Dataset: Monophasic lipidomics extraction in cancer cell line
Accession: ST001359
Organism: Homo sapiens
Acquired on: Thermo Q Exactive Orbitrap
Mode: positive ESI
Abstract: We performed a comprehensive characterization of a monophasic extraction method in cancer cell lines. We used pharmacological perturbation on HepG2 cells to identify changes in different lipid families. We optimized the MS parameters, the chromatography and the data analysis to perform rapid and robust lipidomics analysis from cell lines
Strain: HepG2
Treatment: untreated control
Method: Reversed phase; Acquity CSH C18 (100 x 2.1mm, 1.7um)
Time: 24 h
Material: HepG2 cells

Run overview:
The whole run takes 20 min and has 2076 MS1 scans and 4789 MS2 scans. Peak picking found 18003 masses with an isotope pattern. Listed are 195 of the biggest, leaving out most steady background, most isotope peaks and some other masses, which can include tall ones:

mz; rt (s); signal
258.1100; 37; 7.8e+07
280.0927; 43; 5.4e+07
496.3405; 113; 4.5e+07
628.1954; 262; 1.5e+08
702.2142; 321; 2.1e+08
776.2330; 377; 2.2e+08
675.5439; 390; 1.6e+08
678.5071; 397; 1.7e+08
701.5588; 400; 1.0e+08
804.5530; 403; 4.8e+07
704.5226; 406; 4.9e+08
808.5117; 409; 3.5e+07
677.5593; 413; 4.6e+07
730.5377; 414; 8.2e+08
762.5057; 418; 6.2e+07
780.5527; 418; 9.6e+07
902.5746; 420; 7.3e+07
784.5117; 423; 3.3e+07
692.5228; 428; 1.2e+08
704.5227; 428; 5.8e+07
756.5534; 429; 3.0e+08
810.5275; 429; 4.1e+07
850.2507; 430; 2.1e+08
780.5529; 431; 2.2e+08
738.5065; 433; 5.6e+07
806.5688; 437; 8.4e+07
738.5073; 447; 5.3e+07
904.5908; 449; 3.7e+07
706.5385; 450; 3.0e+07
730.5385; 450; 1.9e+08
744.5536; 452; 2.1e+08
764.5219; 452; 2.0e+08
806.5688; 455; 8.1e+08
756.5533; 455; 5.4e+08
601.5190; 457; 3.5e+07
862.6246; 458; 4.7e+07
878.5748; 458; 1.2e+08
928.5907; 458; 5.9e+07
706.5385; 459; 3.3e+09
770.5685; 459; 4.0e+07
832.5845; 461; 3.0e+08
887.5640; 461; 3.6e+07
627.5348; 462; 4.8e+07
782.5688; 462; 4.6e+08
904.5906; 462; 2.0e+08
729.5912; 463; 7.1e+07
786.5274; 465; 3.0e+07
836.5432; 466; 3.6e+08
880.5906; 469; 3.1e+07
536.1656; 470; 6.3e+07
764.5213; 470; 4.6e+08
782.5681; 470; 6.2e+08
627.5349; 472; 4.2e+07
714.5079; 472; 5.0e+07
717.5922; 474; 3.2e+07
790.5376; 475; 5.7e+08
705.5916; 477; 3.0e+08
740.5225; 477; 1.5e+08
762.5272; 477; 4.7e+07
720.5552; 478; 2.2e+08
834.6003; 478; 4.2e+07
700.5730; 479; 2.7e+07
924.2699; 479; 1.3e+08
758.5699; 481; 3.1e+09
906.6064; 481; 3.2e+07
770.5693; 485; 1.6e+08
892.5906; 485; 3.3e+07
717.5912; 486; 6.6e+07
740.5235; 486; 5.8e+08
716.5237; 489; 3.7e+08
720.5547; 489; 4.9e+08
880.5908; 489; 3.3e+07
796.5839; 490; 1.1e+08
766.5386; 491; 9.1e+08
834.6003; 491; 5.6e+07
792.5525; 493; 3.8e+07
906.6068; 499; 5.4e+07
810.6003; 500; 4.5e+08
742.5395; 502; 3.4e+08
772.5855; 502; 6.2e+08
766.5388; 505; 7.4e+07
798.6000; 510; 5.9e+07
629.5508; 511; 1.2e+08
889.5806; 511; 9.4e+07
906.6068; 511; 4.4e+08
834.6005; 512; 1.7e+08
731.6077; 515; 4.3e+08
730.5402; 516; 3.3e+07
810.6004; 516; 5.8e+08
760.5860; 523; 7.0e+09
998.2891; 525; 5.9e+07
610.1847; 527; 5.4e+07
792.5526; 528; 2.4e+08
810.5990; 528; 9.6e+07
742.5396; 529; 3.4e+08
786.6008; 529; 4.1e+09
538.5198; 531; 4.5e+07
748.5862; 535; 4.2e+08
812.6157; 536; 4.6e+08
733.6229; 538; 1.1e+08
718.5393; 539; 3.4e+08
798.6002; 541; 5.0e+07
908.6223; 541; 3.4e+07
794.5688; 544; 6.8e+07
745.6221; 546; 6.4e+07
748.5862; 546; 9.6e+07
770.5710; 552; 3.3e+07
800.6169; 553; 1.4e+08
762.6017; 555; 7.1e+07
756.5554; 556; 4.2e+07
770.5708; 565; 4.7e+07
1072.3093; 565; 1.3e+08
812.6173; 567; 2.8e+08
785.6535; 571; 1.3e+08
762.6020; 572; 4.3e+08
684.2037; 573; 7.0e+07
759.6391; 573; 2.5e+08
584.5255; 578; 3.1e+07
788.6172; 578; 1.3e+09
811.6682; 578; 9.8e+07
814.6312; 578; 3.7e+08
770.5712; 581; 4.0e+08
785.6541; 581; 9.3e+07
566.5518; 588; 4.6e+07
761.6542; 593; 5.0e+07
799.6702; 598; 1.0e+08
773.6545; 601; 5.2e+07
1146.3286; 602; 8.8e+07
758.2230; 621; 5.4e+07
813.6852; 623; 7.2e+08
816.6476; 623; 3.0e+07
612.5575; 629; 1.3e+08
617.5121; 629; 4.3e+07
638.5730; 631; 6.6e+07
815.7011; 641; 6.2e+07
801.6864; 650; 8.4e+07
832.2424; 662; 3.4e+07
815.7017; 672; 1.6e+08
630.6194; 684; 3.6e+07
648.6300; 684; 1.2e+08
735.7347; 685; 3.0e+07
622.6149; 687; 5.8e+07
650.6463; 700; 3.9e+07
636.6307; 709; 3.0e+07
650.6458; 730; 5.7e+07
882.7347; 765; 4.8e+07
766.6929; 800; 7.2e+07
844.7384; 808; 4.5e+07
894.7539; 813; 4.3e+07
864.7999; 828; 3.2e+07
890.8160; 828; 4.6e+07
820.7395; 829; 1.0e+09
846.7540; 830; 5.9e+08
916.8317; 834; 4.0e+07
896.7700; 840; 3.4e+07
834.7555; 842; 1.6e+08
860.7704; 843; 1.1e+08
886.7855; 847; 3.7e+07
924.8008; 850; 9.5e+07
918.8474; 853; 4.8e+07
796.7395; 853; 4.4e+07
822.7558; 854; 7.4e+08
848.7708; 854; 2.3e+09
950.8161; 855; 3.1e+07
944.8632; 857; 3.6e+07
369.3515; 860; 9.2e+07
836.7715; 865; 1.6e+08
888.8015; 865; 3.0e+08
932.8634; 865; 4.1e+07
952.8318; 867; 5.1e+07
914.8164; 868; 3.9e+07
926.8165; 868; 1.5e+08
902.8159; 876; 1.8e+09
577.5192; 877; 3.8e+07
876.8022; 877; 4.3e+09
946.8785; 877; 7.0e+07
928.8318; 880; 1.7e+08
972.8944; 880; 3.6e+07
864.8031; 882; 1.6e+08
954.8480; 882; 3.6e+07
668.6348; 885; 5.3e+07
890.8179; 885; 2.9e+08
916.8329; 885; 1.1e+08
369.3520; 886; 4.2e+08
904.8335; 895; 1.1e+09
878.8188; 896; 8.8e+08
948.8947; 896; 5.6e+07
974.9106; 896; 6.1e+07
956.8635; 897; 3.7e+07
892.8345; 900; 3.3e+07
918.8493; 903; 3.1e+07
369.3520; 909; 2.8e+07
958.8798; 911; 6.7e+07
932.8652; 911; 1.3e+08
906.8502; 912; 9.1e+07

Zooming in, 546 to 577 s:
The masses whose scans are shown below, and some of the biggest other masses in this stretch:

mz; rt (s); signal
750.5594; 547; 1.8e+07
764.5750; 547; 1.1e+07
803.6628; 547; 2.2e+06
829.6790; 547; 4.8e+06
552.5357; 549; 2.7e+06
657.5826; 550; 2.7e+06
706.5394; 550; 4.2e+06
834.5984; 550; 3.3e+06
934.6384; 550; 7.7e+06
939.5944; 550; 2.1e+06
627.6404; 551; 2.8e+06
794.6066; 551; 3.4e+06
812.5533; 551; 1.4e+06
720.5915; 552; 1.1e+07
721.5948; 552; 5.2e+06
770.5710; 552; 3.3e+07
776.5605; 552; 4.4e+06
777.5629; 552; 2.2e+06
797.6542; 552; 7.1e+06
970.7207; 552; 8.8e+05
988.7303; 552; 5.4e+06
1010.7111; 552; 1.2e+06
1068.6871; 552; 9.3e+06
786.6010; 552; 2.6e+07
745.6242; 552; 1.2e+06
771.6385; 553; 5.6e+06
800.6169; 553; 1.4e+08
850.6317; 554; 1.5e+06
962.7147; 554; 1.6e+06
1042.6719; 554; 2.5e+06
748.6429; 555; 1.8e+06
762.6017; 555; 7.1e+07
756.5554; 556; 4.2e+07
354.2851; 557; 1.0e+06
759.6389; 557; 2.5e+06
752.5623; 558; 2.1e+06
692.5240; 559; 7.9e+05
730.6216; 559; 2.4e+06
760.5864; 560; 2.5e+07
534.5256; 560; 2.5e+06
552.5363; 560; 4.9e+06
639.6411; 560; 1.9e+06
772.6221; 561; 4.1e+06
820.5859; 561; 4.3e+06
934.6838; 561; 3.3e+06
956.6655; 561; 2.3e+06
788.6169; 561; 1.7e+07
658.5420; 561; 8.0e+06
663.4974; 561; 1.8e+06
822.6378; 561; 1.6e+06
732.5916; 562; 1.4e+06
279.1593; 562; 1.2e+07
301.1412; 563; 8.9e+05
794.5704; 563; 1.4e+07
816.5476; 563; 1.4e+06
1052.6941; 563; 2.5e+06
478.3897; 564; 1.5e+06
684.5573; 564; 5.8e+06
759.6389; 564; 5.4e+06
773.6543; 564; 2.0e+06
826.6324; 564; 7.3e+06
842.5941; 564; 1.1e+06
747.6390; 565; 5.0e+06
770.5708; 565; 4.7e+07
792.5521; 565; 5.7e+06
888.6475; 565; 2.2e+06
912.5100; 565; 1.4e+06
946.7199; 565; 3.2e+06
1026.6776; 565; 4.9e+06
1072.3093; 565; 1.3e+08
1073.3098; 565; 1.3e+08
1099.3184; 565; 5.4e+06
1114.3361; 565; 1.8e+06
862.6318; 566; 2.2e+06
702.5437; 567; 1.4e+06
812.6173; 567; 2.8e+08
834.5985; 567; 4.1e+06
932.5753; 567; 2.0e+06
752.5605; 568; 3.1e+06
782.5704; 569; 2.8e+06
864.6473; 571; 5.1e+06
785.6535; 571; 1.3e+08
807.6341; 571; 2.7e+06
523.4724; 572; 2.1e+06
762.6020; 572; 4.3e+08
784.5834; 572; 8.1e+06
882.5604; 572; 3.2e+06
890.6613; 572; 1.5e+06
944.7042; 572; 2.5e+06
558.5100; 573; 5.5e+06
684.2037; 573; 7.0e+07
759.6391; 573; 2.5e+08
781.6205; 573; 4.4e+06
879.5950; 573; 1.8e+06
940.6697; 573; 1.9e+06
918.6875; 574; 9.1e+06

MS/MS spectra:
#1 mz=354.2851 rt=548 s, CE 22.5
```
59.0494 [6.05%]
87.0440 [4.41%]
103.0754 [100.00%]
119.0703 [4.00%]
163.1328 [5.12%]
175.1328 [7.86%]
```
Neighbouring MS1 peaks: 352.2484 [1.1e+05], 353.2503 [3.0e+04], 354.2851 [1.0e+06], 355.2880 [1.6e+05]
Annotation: Ion C17H40NO6+, likely [M+NH4]+ of C17H36O6; structure open. Class: Organooxygen compounds.
Structure candidates for C17H36O6 [M+NH4]+, most likely first:
  CCCCOCCOCCOCOCCOCCOCCCC (0.24)
  other (0.76)
Peaks:
  59.0494 C3H7O+
  87.0440 C4H7O2+
  103.0754 C5H11O2+
  119.0703 C5H11O3+
  163.1328 C8H19O3+
  175.1328 C9H19O3+

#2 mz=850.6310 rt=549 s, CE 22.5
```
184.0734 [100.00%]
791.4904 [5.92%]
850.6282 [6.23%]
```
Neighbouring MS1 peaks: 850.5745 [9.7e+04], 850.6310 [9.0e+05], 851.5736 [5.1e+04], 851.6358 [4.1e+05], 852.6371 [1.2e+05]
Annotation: Ion formula probably C49H89NO8P+.
Peaks:
  184.0734 C5H15NO4P+
  850.6282 C49H89NO8P+ (precursor)

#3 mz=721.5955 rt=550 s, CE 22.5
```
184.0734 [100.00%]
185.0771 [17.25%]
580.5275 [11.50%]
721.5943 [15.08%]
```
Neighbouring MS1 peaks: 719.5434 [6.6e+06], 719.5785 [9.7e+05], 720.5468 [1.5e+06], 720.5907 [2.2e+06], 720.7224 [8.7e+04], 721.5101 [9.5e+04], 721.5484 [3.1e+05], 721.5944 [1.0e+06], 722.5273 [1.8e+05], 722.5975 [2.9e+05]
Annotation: Ion C40H83NO7P+, likely [M+H]+ of C40H82NO7P; structure open. Class: Glycerophospholipids. What was isolated is the M+1 isotope of that ion.

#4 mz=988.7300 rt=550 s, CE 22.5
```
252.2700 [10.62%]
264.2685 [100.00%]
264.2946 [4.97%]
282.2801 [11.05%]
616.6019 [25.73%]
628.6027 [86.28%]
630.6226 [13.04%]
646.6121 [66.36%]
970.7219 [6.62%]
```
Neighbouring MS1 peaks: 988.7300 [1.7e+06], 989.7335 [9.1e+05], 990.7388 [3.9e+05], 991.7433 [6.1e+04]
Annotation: A weak lead: Hex2Cer 42:2;O3, C54H101NO14, [M+H]+.
Peaks:
  252.2700 C17H34N+
  264.2685 C18H34N+
  282.2801 C18H36NO+
  616.6019 C41H78NO2+
  628.6027 C42H78NO2+
  646.6121 C42H80NO3+
  970.7219 C54H100NO13+

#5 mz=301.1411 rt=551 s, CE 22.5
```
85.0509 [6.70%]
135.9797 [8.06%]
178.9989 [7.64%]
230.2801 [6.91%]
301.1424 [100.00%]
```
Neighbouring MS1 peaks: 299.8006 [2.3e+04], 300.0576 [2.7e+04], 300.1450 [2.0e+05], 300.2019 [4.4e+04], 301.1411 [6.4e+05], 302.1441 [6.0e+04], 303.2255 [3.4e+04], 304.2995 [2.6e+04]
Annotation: Ion formula C16H22NaO4+; adduct and structure open. Another ion of the same compound would help confirm this.

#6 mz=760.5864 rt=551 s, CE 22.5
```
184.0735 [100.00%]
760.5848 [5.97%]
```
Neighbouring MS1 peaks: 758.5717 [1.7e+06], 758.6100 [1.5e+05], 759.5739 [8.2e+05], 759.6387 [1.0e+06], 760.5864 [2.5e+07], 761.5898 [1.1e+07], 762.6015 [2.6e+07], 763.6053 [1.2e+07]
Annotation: Ion C42H83NO8P+, likely [M+H]+ of C42H82NO8P; structure open. Class: Glycerophospholipids.
Peaks:
  184.0735 C5H15NO4P+
  760.5848 C42H83NO8P+ (precursor)

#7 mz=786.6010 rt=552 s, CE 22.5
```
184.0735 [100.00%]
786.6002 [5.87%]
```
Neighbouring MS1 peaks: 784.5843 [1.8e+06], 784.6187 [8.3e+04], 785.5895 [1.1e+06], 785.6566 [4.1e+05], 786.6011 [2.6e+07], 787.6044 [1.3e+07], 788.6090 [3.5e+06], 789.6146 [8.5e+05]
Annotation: Ion formula C44H85NO8P+; adduct and structure open. Class: Glycerophospholipids.
Peaks:
  184.0735 C5H15NO4P+
  786.6002 C44H85NO8P+ (precursor)

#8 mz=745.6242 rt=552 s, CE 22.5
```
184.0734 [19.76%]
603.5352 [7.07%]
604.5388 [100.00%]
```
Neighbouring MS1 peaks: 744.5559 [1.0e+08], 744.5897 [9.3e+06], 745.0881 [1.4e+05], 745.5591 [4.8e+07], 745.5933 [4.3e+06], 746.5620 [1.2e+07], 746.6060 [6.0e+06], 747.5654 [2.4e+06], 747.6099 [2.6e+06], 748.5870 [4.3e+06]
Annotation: Ion formula probably C42H86N2O6P+. The spectrum may be mixed.

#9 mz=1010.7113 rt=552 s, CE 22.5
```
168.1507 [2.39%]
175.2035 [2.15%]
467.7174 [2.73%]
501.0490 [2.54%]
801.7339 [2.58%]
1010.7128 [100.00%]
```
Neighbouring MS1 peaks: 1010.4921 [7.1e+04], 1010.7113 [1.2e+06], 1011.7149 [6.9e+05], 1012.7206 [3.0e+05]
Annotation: Appears at about the same time as scan 4, and together they fit one molecule, C54H101NO14, as [M+H]+ there and [M+Na]+ here. That would make the ion C54H101NNaO14+.

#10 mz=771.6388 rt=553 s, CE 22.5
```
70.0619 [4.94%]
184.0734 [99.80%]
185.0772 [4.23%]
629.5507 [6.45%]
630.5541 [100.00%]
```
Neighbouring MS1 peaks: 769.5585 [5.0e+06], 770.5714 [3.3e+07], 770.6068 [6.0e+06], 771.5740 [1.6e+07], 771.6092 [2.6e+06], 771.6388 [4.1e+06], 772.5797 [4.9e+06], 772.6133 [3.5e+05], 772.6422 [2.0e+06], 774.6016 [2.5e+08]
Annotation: Ion formula probably C44H88N2O6P+. The spectrum may be mixed.

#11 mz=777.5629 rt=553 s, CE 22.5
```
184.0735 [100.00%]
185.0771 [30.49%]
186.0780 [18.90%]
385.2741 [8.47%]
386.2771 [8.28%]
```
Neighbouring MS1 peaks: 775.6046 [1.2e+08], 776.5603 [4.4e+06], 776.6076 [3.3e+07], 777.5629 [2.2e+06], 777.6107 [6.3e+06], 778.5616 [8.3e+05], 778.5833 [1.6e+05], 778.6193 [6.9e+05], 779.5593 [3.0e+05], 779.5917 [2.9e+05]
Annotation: Ion formula C45H79NO7P+; adduct and structure open. Class: Glycerophospholipids. What was isolated is the M+1 isotope of that ion. The spectrum may be mixed.

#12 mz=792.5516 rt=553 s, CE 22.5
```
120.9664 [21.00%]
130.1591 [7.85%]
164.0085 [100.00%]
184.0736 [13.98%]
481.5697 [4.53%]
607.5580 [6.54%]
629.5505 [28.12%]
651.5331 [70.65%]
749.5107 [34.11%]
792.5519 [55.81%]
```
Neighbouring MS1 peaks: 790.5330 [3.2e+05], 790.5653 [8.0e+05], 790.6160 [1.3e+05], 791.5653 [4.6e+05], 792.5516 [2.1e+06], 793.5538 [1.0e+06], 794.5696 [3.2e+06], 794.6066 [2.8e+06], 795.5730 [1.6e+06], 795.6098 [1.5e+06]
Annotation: Ion formula probably C43H80NNaO8P+. Class: Glycerophospholipids.
Peaks:
  130.1591 C8H20N+
  164.0085 C2H8NNaO4P+
  749.5107 C41H75NaO8P+
  792.5519 C43H80NNaO8P+ (precursor)

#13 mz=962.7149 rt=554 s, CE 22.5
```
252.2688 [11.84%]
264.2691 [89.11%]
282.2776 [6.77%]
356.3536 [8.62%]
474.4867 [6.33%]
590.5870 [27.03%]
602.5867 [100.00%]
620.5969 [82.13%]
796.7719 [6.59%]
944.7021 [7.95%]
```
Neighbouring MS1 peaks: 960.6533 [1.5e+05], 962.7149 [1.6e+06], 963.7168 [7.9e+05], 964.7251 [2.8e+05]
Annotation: Likely the lipid Hex2Cer 40:1;O3 (C52H99NO14, [M+H]+).
Peaks:
  252.2688 C17H34N+
  264.2691 C18H34N+
  282.2776 C18H36NO+
  356.3536 C22H46NO2+
  590.5870 C39H76NO2+
  602.5867 C40H76NO2+
  620.5969 C40H78NO3+
  944.7021 C52H98NO13+

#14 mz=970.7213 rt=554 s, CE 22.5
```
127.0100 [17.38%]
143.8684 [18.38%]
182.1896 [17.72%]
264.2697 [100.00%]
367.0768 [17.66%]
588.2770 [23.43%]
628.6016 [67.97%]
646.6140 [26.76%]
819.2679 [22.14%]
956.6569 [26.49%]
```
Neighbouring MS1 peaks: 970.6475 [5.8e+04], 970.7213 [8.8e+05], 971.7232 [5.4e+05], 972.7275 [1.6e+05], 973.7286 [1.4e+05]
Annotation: Likely the lipid Hex2Cer 42:3;O2 (C54H99NO13, [M+H]+).
Peaks:
  182.1896 C12H24N+
  264.2697 C18H34N+
  588.2770 C28H44O13+•
  628.6016 C42H78NO2+
  646.6140 C42H80NO3+

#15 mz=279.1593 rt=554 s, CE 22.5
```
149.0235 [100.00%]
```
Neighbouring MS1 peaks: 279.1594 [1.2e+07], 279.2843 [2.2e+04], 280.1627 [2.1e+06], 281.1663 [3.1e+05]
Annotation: Ion C16H23O4+, likely [M+H]+ of C16H22O4; structure open. Class: Benzene and substituted derivatives.
Structure candidates for C16H22O4 [M+H]+, most likely first:
  Dibutyl phthalate, CCCCOC(=O)c1ccccc1C(=O)OCCCC (0.44)
  Diisobutyl phthalate, CC(C)COC(=O)c1ccccc1C(=O)OCC(C)C (0.09)
  Butyl isobutyl phthalate, CCCCOC(=O)c1ccccc1C(=O)OCC(C)C (0.07)
  Octyl hydrogen phthalate, CCCCCCCCOC(=O)c1ccccc1C(=O)O (0.06)
  other (0.34)
Peaks:
  149.0235 C8H5O3+

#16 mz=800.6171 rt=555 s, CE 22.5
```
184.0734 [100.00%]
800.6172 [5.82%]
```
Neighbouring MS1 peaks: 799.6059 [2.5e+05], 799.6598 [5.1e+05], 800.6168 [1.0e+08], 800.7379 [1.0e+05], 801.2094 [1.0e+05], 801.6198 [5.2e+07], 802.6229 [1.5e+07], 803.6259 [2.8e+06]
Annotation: Ion formula probably C45H87NO8P+.
Peaks:
  184.0734 C5H15NO4P+
  800.6172 C45H87NO8P+ (precursor)

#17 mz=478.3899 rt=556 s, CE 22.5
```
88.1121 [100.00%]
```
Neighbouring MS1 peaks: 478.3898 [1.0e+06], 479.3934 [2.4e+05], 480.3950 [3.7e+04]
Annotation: Ion formula C29H52NO4+; adduct and structure open.
Peaks:
  88.1121 C5H14N+

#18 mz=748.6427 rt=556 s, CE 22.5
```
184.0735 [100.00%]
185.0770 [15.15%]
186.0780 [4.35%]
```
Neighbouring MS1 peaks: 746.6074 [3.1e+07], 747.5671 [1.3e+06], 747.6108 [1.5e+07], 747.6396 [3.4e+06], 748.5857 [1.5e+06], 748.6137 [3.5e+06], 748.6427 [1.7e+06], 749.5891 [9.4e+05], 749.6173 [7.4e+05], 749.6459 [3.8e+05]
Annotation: Lipid SM 37:0;O2 (C42H87N2O6P, [M+H]+); chains and positions are not fixed. What was isolated is the M+1 isotope of that ion. The spectrum may be mixed.

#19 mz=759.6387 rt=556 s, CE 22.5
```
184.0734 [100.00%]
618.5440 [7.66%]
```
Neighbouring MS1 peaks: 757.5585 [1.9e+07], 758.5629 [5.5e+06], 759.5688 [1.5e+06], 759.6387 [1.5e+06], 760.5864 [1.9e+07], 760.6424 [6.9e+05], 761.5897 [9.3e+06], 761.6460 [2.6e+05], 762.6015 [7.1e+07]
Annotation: Lipid SM 38:1;O2 (C43H87N2O6P, [M+H]+); chains and positions are not fixed.
Peaks:
  184.0734 C5H15NO4P+

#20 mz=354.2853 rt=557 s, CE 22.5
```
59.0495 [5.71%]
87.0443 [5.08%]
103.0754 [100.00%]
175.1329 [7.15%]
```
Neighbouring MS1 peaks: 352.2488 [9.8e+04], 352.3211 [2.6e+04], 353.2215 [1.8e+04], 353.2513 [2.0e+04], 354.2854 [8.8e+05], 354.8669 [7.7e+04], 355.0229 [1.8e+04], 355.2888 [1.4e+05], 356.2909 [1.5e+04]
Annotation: Ion C17H40NO6+, likely [M+NH4]+ of C17H36O6; structure open. Class: Organooxygen compounds.
Structure candidates for C17H36O6 [M+NH4]+, most likely first:
  CCCCOCCOCCOCOCCOCCOCCCC (0.24)
  other (0.76)
Peaks:
  59.0495 C3H7O+
  87.0443 C4H7O2+
  103.0754 C5H11O2+
  175.1329 C9H19O3+

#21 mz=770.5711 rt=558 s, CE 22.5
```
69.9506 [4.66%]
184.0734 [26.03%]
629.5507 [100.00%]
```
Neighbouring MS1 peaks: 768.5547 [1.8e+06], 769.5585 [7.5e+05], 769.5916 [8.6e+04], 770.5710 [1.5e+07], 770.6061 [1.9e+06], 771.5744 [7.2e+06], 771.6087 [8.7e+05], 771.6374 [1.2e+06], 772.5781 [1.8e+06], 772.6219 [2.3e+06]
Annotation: Ion formula C43H81NO8P+; adduct and structure open. Class: Glycerophospholipids.
Peaks:
  184.0734 C5H15NO4P+
  629.5507 C41H73O4+

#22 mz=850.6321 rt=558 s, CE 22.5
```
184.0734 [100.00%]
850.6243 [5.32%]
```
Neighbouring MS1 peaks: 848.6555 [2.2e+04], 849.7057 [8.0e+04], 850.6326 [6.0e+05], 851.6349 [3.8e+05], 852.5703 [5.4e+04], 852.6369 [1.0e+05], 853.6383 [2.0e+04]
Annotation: Ion formula probably C49H89NO8P+. Class: Glycerophospholipids.
Peaks:
  184.0734 C5H15NO4P+
  850.6243 C49H89NO8P+ (precursor)

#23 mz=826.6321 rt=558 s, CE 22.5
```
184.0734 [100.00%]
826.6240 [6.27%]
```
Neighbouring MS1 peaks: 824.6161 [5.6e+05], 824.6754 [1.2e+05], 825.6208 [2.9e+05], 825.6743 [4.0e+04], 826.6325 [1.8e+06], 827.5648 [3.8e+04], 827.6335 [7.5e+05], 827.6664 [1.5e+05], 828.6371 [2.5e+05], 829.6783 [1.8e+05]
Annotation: Ion C47H89NO8P+, likely [M+H]+ of C47H88NO8P; structure open. Class: Glycerophospholipids.
Peaks:
  184.0734 C5H15NO4P+
  826.6240 C47H89NO8P+ (precursor)

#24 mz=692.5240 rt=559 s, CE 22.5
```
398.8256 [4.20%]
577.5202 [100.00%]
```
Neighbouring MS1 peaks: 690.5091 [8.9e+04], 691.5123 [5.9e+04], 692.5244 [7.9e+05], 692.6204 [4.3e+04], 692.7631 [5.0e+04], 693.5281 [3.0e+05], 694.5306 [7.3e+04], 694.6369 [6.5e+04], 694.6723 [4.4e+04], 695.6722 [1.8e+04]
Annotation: Ion formula C37H75NO8P+; adduct and structure open. Class: Glycerophospholipids.

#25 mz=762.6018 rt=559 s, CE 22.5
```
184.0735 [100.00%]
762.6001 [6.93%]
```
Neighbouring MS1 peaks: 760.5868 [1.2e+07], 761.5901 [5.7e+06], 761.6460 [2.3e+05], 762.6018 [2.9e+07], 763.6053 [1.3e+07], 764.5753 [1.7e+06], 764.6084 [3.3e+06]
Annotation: Ion C42H85NO8P+, likely [M+H]+ of C42H84NO8P; structure open. Class: Glycerophospholipids.
Peaks:
  184.0735 C5H15NO4P+
  762.6001 C42H85NO8P+ (precursor)

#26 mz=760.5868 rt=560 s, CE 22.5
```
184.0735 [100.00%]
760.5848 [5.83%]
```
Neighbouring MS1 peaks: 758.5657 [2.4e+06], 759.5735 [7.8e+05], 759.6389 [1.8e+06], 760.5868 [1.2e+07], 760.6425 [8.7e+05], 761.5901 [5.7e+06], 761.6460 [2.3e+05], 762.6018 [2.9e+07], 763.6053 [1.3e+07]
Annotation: Ion C42H83NO8P+, likely [M+H]+ of C42H82NO8P; structure open. Class: Glycerophospholipids.
Peaks:
  184.0735 C5H15NO4P+
  760.5848 C42H83NO8P+ (precursor)

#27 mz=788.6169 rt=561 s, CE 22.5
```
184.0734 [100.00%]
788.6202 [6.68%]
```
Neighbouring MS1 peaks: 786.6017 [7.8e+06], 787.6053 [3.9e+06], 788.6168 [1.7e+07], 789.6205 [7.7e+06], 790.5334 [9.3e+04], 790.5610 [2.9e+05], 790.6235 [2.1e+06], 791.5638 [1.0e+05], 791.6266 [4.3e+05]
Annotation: Ion C44H87NO8P+, likely [M+H]+ of C44H86NO8P; structure open. Class: Glycerophospholipids.
Peaks:
  184.0734 C5H15NO4P+
  788.6202 C44H87NO8P+ (precursor)

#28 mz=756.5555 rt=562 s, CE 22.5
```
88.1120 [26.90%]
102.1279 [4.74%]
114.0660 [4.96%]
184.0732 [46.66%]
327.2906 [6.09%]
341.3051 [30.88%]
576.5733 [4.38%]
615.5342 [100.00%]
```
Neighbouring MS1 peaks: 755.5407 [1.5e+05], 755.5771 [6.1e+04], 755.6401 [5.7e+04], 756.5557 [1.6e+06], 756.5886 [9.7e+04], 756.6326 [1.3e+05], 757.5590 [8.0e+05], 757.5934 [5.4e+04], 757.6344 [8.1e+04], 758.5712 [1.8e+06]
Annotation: Ion formula C42H79NO8P+; adduct and structure open. Class: Glycerophospholipids.
Peaks:
  88.1120 C5H14N+
  102.1279 C6H16N+
  184.0732 C5H15NO4P+
  327.2906 C20H39O3+
  341.3051 C21H41O3+
  576.5733 C38H74NO2+
  615.5342 C40H71O4+

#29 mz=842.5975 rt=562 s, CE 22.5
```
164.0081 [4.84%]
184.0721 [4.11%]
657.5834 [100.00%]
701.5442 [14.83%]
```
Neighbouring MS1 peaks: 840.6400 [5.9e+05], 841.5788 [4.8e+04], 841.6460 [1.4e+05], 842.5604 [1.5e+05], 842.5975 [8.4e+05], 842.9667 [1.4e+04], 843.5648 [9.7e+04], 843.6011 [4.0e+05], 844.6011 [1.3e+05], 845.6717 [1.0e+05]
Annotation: Ion formula probably C46H85NO10P+. This scan alone may not settle the call.
Peaks:
  657.5834 C43H77O4+

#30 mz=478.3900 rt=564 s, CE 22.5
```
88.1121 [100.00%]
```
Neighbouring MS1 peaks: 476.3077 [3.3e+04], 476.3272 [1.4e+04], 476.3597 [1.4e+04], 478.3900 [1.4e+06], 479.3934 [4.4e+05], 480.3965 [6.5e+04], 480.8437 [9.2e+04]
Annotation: Ion formula C29H52NO4+; adduct and structure open.
Peaks:
  88.1121 C5H14N+

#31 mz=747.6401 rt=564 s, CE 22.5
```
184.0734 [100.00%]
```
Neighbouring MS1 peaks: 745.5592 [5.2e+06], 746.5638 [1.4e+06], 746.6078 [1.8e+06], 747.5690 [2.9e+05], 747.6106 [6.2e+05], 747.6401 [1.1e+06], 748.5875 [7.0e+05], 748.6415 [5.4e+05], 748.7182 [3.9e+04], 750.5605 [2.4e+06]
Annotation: Ion C42H88N2O6P+, likely [M+H]+ of C42H87N2O6P; structure open. Class: Sphingolipids.
Peaks:
  184.0734 C5H15NO4P+

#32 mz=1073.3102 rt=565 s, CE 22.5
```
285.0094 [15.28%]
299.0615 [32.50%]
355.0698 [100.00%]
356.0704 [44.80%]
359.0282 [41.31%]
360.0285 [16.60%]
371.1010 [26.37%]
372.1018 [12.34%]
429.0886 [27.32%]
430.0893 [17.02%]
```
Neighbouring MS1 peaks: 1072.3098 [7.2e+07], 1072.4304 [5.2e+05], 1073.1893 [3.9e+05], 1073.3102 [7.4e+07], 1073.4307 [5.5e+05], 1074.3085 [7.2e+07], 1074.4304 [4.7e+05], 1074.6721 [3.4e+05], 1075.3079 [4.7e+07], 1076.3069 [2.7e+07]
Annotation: Likely siloxane background ion.

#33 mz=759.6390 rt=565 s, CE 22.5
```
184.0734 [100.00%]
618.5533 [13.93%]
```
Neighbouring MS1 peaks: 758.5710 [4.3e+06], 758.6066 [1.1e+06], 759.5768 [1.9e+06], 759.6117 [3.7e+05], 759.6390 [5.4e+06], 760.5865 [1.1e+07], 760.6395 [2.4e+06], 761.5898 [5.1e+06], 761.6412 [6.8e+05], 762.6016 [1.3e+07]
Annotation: Fragments are those of a sphingomyelin. Mass fits SM 38:1;O2, C43H87N2O6P, as [M+H]+. Only the total of carbons and double bonds is known.
Peaks:
  184.0734 C5H15NO4P+

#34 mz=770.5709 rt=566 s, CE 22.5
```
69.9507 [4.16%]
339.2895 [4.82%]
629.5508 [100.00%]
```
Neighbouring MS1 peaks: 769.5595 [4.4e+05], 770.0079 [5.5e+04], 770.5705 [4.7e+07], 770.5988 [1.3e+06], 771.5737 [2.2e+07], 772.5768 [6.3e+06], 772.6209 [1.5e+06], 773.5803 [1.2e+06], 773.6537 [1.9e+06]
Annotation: phosphatidylethanolamine; PE 38:3; C43H80NO8P; [M+H]+.
Peaks:
  339.2895 C21H39O3+
  629.5508 C41H73O4+

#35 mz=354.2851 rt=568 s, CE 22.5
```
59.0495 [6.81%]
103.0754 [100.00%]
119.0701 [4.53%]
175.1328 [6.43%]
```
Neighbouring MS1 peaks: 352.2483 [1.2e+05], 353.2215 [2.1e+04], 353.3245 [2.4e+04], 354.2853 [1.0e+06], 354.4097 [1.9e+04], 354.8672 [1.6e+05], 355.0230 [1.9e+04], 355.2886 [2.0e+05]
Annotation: Ion C17H40NO6+, likely [M+NH4]+ of C17H36O6; structure open. Class: Organooxygen compounds.
Structure candidates for C17H36O6 [M+NH4]+, most likely first:
  CCCCOCCOCCOCOCCOCCOCCCC (0.24)
  other (0.76)
Peaks:
  59.0495 C3H7O+
  103.0754 C5H11O2+
  119.0701 C5H11O3+
  175.1328 C9H19O3+

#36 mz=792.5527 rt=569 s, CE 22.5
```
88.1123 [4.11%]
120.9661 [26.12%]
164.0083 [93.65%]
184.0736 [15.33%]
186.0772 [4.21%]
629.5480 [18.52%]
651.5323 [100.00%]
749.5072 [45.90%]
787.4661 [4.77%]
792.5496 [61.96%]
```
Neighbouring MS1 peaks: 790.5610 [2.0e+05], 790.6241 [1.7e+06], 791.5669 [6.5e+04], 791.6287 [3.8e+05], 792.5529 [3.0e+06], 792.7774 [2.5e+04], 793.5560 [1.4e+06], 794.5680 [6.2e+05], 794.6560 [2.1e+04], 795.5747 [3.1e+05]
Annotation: Ion formula C43H80NNaO8P+; adduct and structure open. Class: Glycerophospholipids.
Peaks:
  88.1123 C5H14N+
  164.0083 C2H8NNaO4P+
  651.5323 C41H72NaO4+
  749.5072 C41H75NaO8P+
  792.5496 C43H80NNaO8P+ (precursor)

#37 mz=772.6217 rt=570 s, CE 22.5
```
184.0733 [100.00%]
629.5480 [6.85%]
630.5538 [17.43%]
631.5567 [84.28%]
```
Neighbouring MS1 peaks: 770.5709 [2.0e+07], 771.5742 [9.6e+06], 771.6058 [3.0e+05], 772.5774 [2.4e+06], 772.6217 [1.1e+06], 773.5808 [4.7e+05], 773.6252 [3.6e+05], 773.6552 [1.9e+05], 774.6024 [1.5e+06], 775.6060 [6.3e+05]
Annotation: Lipid PC O-36:2 (C44H86NO7P, [M+H]+); chains and positions are not fixed.
Peaks:
  184.0733 C5H15NO4P+
  629.5480 C41H73O4+

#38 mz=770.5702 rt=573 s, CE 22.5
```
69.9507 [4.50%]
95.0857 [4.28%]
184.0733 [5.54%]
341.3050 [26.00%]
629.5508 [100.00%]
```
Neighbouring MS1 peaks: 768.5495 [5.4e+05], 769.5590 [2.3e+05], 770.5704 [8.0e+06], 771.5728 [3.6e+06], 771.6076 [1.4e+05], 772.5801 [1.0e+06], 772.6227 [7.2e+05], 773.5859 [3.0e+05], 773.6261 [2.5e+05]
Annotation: Ion formula C43H81NO8P+; adduct and structure open. Class: Glycerophospholipids.
Peaks:
  95.0857 C7H11+
  184.0733 C5H15NO4P+
  341.3050 C21H41O3+
  629.5508 C41H73O4+

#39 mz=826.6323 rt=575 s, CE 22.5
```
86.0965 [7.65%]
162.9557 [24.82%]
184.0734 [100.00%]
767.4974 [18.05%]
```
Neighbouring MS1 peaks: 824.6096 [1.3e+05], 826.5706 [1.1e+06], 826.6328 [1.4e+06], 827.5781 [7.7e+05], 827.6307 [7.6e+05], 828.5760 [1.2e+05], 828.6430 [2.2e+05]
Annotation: Ion formula C47H89NO8P+; adduct and structure open. Class: Glycerophospholipids.
Peaks:
  86.0965 C5H12N+
  184.0734 C5H15NO4P+

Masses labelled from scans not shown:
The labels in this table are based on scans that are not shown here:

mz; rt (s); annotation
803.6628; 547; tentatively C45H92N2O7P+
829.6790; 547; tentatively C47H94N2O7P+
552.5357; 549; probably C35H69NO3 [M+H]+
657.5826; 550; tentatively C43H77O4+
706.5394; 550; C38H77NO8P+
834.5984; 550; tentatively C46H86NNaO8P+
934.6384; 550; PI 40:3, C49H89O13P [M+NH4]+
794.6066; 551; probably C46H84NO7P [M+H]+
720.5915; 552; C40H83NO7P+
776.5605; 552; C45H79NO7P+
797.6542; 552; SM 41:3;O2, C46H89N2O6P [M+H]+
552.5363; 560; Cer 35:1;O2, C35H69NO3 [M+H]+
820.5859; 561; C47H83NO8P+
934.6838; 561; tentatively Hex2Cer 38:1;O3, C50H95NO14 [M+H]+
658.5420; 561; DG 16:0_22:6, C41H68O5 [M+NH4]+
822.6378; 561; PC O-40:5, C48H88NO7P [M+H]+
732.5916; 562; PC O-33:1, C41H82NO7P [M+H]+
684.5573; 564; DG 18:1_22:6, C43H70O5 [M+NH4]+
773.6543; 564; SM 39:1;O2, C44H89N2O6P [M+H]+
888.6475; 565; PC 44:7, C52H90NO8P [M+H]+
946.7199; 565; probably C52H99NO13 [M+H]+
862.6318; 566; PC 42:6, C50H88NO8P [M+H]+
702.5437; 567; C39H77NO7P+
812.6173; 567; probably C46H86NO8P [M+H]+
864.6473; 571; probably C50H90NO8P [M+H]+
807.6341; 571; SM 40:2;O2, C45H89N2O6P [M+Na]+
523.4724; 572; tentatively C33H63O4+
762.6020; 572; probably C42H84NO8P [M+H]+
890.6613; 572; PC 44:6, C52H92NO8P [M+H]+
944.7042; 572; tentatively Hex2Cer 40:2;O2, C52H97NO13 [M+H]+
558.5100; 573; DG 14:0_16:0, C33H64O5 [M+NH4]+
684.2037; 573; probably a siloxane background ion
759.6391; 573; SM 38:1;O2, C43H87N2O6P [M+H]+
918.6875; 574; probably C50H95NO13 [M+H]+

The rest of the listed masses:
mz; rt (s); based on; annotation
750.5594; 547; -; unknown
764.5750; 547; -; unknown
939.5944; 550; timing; probably [M+Na]+ of the molecule that gives 934.6384 (PI 40:3)
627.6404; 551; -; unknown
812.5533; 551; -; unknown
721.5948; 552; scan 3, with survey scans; probably an isotope peak of 720.5915
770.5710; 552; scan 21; C43H81NO8P+
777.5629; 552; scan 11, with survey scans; probably an isotope peak of 776.5605
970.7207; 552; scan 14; likely Hex2Cer 42:3;O2, C54H99NO13 [M+H]+
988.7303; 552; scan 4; tentatively Hex2Cer 42:2;O3, C54H101NO14 [M+H]+
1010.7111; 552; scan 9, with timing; probably [M+Na]+ of the molecule that gives 988.7303 (tentatively Hex2Cer 42:2;O3)
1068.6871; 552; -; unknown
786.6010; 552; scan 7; C44H85NO8P+
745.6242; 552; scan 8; tentatively C42H86N2O6P+ (the spectrum may be mixed)
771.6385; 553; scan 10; tentatively C44H88N2O6P+ (the spectrum may be mixed)
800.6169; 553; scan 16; tentatively C45H87NO8P+
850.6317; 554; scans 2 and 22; tentatively C49H89NO8P+
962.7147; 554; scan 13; likely Hex2Cer 40:1;O3, C52H99NO14 [M+H]+
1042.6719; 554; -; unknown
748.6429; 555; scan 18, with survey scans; probably an isotope peak of 747.6399
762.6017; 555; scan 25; probably C42H84NO8P [M+H]+
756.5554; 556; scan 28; C42H79NO8P+
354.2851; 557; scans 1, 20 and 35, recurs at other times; probably C17H36O6 [M+NH4]+ (perhaps background, or a peak's tail)
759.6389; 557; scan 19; SM 38:1;O2, C43H87N2O6P [M+H]+
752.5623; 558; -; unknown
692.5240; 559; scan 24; C37H75NO8P+
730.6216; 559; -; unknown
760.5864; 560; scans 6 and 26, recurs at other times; probably C42H82NO8P [M+H]+ (perhaps background, or a peak's tail)
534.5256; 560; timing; probably [M+H-H2O]+ of the molecule that gives 552.5363 (Cer 35:1;O2)
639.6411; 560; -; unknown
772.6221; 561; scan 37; PC O-36:2, C44H86NO7P [M+H]+
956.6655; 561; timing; probably [M+Na]+ of the molecule that gives 934.6838 (tentatively Hex2Cer 38:1;O3)
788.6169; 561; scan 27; probably C44H86NO8P [M+H]+
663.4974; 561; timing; probably [M+Na]+ of the molecule that gives 658.5420 (DG 16:0_22:6)
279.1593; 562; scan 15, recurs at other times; probably C16H22O4 [M+H]+ (perhaps background, or a peak's tail)
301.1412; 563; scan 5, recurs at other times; probably C16H22NaO4+ (perhaps background, or a peak's tail)
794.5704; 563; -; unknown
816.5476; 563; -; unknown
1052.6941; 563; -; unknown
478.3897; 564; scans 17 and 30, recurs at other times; C29H52NO4+ (perhaps background, or a peak's tail)
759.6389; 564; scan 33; SM 38:1;O2, C43H87N2O6P [M+H]+
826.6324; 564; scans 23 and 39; probably C47H88NO8P [M+H]+
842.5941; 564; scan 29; tentatively C46H85NO10P+
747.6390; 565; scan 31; probably C42H87N2O6P [M+H]+
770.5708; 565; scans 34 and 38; PE 38:3, C43H80NO8P [M+H]+
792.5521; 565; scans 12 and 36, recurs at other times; tentatively C43H80NNaO8P+ (perhaps background, or a peak's tail)
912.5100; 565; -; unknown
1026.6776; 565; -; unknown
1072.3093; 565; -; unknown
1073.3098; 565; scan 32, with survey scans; probably an isotope peak of 1072.3093
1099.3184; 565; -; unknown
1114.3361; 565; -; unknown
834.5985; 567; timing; probably [M+Na]+ of the molecule that gives 812.6173 (C46H86NO8P)
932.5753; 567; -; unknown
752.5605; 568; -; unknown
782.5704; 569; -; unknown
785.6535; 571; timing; probably [M+H]+ of the molecule that gives 807.6341 (SM 40:2;O2)
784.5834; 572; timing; probably [M+Na]+ of the molecule that gives 762.6020 (C42H84NO8P)
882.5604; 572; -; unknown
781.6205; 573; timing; probably [M+Na]+ of the molecule that gives 759.6391 (SM 38:1;O2)
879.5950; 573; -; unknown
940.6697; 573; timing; probably [M+Na]+ of the molecule that gives 918.6875 (C50H95NO13)

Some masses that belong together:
- At 550 s, 2 masses probably come from one molecule, PI 40:3 (C49H89O13P): 934.6384 [M+NH4]+ and 939.5944 [M+Na]+.
- At 552 s, 2 masses probably come from one molecule, tentatively Hex2Cer 42:2;O3 (C54H101NO14): 988.7303 [M+H]+ and 1010.7111 [M+Na]+.
- At 560 s, 2 masses probably come from one molecule, Cer 35:1;O2 (C35H69NO3): 552.5363 [M+H]+ and 534.5256 [M+H-H2O]+.
- At 561 s, 2 masses probably come from one molecule, tentatively Hex2Cer 38:1;O3 (C50H95NO14): 934.6838 [M+H]+ and 956.6655 [M+Na]+.
- At 561 s, 2 masses probably come from one molecule, DG 16:0_22:6 (C41H68O5): 658.5420 [M+NH4]+ and 663.4974 [M+Na]+.
- At 567 s, 2 masses probably come from one molecule, C46H86NO8P: 812.6173 [M+H]+ and 834.5985 [M+Na]+.
- At 571 s, 2 masses probably come from one molecule, SM 40:2;O2 (C45H89N2O6P): 807.6341 [M+Na]+ and 785.6535 [M+H]+.
- At 572 s, 2 masses probably come from one molecule, C42H84NO8P: 762.6020 [M+H]+ and 784.5834 [M+Na]+.
- At 573 s, 2 masses probably come from one molecule, SM 38:1;O2 (C43H87N2O6P): 759.6391 [M+H]+ and 781.6205 [M+Na]+.
- At 574 s, 2 masses probably come from one molecule, C50H95NO13: 918.6875 [M+H]+ and 940.6697 [M+Na]+.